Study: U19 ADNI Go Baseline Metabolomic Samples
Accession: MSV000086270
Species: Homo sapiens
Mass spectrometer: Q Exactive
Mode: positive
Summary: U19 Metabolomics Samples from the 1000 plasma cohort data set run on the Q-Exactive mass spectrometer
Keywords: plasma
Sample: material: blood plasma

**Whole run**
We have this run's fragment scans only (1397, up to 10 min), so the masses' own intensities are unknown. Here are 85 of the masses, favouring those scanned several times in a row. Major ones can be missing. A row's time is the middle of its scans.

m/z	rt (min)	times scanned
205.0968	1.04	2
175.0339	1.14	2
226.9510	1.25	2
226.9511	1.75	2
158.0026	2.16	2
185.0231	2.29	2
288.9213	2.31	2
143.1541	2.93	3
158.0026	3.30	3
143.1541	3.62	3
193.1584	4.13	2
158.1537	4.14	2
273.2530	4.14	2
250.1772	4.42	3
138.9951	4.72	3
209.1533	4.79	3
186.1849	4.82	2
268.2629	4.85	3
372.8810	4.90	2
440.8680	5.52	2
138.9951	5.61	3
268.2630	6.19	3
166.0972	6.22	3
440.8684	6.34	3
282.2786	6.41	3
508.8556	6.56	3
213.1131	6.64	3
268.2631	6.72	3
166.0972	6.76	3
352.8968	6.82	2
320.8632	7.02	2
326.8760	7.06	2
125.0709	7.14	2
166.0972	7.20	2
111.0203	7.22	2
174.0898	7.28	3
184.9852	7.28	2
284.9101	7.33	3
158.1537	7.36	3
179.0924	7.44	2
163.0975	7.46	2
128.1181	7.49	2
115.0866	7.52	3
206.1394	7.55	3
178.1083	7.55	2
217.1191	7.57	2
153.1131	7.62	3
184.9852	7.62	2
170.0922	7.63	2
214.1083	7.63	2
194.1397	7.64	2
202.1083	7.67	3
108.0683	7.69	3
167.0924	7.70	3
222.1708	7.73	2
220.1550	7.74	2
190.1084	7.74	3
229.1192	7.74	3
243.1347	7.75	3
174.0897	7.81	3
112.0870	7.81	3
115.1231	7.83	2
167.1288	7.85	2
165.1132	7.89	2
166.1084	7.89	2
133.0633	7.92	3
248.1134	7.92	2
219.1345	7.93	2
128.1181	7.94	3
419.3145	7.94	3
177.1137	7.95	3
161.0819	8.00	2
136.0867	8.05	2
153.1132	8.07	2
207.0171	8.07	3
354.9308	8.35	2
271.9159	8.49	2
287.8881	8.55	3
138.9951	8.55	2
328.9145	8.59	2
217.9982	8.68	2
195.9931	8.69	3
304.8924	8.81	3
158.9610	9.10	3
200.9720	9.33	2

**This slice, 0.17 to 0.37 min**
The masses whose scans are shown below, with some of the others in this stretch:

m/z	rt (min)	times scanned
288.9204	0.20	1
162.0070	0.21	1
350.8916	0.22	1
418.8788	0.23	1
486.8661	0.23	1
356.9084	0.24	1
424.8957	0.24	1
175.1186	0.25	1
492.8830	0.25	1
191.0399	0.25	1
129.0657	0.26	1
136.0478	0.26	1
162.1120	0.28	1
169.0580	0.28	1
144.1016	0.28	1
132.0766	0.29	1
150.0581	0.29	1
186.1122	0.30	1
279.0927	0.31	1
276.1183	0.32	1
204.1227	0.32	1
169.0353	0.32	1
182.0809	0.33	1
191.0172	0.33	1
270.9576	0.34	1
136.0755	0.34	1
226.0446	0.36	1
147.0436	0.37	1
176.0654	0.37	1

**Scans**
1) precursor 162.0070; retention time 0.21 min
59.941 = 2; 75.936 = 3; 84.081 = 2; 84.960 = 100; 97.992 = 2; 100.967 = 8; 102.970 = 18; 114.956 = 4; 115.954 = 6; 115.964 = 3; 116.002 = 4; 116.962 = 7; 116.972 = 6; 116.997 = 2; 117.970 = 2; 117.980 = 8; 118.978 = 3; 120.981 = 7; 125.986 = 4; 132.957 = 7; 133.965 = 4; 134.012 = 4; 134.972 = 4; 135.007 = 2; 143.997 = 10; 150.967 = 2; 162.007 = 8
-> Reads as inorganic or metal-containing ion.

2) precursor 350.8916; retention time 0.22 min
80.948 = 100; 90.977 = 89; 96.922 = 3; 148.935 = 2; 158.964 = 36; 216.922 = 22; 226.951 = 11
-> Reads as inorganic or metal-containing ion.

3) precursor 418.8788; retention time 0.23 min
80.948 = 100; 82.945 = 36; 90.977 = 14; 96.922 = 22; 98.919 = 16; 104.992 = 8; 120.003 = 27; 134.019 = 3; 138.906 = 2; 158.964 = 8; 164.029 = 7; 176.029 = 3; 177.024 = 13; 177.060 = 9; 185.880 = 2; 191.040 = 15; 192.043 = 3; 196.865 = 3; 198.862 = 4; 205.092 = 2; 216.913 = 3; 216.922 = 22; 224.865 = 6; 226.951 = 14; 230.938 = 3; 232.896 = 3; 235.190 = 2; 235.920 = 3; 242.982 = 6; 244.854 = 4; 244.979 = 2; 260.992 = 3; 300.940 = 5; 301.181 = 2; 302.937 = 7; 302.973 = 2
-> Reads as inorganic or metal-containing ion.

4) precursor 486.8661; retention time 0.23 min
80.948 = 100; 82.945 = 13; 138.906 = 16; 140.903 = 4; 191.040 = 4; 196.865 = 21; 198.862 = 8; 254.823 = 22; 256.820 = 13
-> Reads as inorganic or metal-containing ion.

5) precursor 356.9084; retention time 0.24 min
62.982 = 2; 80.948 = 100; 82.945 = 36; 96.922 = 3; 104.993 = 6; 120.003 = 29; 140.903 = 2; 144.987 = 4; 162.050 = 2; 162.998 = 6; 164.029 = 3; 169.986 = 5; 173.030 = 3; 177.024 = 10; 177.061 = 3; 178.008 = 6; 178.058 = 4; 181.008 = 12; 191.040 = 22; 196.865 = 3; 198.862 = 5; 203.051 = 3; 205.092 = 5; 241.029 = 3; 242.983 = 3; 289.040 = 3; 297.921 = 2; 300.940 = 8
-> Reads as inorganic or metal-containing ion. This scan alone may not settle the call.

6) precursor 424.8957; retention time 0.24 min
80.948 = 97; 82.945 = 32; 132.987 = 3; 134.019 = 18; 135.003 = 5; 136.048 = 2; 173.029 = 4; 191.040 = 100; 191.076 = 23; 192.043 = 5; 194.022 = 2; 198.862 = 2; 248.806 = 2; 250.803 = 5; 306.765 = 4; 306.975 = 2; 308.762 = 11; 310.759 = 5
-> Reads as inorganic or metal-containing ion. This scan alone may not settle the call.

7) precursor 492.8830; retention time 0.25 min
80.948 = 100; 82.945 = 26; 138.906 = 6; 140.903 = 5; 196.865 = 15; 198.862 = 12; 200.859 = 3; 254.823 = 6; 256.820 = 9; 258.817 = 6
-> Reads as inorganic or metal-containing ion.

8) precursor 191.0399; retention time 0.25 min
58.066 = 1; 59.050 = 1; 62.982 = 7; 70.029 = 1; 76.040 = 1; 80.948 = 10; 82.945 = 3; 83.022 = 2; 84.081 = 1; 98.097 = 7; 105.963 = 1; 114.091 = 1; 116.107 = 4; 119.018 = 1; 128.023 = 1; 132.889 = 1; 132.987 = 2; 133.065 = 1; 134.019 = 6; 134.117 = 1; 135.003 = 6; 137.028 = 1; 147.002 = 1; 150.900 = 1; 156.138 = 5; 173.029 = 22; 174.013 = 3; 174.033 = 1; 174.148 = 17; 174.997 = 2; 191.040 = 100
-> Losses from the precursor: NH3 to 174.013, H2O to 173.029. No confident formula. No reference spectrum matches.

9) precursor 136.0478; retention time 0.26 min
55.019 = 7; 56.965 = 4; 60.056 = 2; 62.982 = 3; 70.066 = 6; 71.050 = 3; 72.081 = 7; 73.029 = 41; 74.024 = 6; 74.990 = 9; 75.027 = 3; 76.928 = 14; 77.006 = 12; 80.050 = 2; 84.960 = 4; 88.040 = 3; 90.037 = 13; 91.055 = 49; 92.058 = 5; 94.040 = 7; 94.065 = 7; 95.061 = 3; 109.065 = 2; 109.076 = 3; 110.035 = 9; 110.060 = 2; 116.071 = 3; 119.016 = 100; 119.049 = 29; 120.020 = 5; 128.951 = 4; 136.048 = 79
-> Composition C4H7N3NaO+; not identified further. This ion alone may not settle the call. Some main peaks are unassigned, so the spectrum may be mixed.

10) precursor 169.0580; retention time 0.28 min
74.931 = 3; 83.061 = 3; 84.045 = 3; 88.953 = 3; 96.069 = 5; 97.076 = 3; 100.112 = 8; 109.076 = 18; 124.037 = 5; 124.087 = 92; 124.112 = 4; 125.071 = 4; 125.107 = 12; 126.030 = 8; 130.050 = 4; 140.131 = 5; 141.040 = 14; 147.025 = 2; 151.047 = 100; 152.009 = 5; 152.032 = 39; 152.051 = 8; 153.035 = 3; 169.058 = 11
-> C5H10N2O3, seen as [M+Na]+; assigned to Glutamine, NC(=O)CCC(N)C(=O)O. Class: Carboxylic acids and derivatives.
Ranked candidates for C5H10N2O3 [M+Na]+: Glutamine, NC(=O)CCC(N)C(=O)O (0.92); not listed (0.08)
Peaks: 169.058: C5H10N2NaO3+ precursor; 152.032: C5H7NNaO3+ (loss of NH3); 151.047: C5H8N2NaO2+ (loss of H2O); 124.037: C4H7NNaO2+ (loss of CH3NO)

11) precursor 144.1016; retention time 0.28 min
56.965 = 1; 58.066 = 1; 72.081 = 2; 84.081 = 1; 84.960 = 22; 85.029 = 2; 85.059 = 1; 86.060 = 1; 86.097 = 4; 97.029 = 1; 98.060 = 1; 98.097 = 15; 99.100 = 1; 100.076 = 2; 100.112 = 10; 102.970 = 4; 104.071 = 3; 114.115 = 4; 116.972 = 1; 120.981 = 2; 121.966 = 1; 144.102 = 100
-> Composition C7H14NO2+; not identified further.
Peaks: 144.102: C7H14NO2+ precursor; 104.071: C4H10NO2+ (loss of C3H4); 100.112: C6H14N+ (loss of CO2); 100.076: C5H10NO+ (loss of C2H4O); 98.097: C6H12N+ (loss of CH2O2); 98.060: C5H8NO+ (loss of C2H6O); 86.097: C5H12N+ (loss of C2H2O2); 85.029: C4H5O2+ (loss of C3H9N); 84.081: C5H10N+ (loss of C2H4O2); 72.081: C4H10N+ (loss of C3H4O2); 58.066: C3H8N+ (loss of C4H6O2)

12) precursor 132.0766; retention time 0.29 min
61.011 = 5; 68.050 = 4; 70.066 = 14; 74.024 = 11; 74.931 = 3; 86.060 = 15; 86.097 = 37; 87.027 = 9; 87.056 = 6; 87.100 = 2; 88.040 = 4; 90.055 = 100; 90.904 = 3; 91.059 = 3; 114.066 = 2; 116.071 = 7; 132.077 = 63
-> Likely Creatine, CN(CC(=O)O)C(=N)N (C4H9N3O2, [M+H]+).
Ranked candidates for C4H9N3O2 [M+H]+: Creatine, CN(CC(=O)O)C(=N)N (0.88); not listed (0.12)
Peaks: 132.077: C4H10N3O2+ precursor; 90.055: C3H8NO2+ (loss of CH2N2); 88.040: C3H6NO2+ (loss of CH4N2); 87.056: C3H7N2O+ (loss of CH3NO); 74.024: C2H4NO2+ (loss of C2H6N2)

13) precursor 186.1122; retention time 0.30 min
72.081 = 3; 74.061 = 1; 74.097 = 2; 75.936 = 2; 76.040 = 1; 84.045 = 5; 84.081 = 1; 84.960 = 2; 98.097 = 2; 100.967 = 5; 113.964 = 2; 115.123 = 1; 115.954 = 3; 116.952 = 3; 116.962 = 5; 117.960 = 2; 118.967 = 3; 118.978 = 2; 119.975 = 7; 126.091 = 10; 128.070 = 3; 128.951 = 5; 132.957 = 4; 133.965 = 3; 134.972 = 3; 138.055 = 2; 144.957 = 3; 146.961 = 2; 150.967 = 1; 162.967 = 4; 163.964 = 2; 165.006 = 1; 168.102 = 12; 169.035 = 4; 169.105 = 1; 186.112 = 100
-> Likely formula C9H15NO3 ([M+H]+, ion C9H16NO3+).

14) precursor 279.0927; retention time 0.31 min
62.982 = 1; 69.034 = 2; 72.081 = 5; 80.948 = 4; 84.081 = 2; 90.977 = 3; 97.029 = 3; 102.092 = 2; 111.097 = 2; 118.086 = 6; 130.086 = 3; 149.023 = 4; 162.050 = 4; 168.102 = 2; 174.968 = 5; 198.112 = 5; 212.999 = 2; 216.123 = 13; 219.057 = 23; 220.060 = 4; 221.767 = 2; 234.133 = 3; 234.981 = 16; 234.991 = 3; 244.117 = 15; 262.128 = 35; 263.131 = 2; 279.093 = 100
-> Tentative composition C18H16OP+. This scan alone may not settle the call. Some main peaks are unassigned, so the spectrum may be mixed.

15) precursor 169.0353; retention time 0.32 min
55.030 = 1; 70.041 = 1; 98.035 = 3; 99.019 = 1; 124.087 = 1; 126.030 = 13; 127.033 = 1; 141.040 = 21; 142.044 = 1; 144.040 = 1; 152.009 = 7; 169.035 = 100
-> [M+H]+, C5H4N4O3, O=c1[nH]c(=O)c2[nH]c(=O)[nH]c2[nH]1, Uric acid [level 2].
Peaks: 169.035: C5H5N4O3+ precursor; 141.040: C4H5N4O2+ (loss of CO); 126.030: C4H4N3O2+ (loss of HNCO); 99.019: C3H3N2O2+ (loss of C2H2N2O); 98.035: C3H4N3O+ (loss of C2HNO2)

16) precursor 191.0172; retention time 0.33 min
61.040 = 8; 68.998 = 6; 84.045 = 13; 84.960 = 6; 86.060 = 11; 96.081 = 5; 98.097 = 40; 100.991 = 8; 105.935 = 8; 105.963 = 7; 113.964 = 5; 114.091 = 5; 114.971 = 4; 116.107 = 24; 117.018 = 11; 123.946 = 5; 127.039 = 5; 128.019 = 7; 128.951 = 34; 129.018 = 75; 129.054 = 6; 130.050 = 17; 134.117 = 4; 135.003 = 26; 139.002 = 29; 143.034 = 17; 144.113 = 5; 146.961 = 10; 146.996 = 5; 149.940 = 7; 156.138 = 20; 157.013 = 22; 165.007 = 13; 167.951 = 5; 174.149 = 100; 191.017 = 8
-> Appears at about the same time as scan 15, and the two masses fit one molecule, C5H4N4O3, as [M+H]+ there and [M+Na]+ here. Without that clue: Reads as inorganic or metal-containing ion. This scan alone may not settle the call.

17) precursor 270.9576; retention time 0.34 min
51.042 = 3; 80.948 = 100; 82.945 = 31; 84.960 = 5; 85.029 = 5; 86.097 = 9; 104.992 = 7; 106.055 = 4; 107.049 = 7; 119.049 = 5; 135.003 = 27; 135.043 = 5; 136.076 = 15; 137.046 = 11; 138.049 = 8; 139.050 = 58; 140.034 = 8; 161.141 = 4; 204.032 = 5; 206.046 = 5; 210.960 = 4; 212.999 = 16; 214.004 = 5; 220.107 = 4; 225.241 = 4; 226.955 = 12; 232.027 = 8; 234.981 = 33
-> Reads as inorganic or metal-containing ion. This scan alone may not settle the call.

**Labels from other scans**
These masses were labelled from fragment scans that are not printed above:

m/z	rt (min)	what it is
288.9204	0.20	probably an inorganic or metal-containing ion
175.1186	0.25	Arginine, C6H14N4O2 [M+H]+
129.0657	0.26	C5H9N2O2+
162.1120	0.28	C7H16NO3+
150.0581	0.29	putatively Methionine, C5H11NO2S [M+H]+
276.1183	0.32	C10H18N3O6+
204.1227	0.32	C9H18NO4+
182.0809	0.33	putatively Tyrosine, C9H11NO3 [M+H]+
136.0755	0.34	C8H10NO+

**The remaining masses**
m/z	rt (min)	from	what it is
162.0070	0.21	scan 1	probably an inorganic or metal-containing ion
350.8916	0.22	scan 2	probably an inorganic or metal-containing ion
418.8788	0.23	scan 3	probably an inorganic or metal-containing ion
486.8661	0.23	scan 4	probably an inorganic or metal-containing ion
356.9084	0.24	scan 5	probably an inorganic or metal-containing ion
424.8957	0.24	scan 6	probably an inorganic or metal-containing ion
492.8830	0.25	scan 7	probably an inorganic or metal-containing ion
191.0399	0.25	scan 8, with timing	probably [M+2Na-H]+ of the molecule that gives 169.0580 (Glutamine)
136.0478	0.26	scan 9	probably C4H7N3NaO+ (the spectrum may be mixed)
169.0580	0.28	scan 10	Glutamine, C5H10N2O3 [M+Na]+
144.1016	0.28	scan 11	C7H14NO2+
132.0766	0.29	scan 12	likely Creatine, C4H9N3O2 [M+H]+
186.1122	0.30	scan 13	probably C9H15NO3 [M+H]+
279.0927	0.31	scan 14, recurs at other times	tentatively C18H16OP+ (the spectrum may be mixed) (perhaps background, or a peak's tail)
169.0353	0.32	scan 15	putatively Uric acid, C5H4N4O3 [M+H]+
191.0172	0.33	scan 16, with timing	probably [M+Na]+ of the molecule that gives 169.0353 (putatively Uric acid)
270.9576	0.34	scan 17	probably an inorganic or metal-containing ion
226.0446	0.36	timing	probably [M+2Na-H]+ of the molecule that gives 182.0809 (putatively Tyrosine)
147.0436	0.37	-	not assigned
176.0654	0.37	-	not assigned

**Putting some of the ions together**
- At 0.28 min, 2 masses probably come from one molecule, Glutamine (C5H10N2O3): 169.0580 [M+Na]+ and 191.0399 [M+2Na-H]+.
- At 0.32 min, 2 masses probably come from one molecule, putatively Uric acid (C5H4N4O3): 169.0353 [M+H]+ and 191.0172 [M+Na]+.
- At 0.33 min, 2 masses probably come from one molecule, putatively Tyrosine (C9H11NO3): 182.0809 [M+H]+ and 226.0446 [M+2Na-H]+.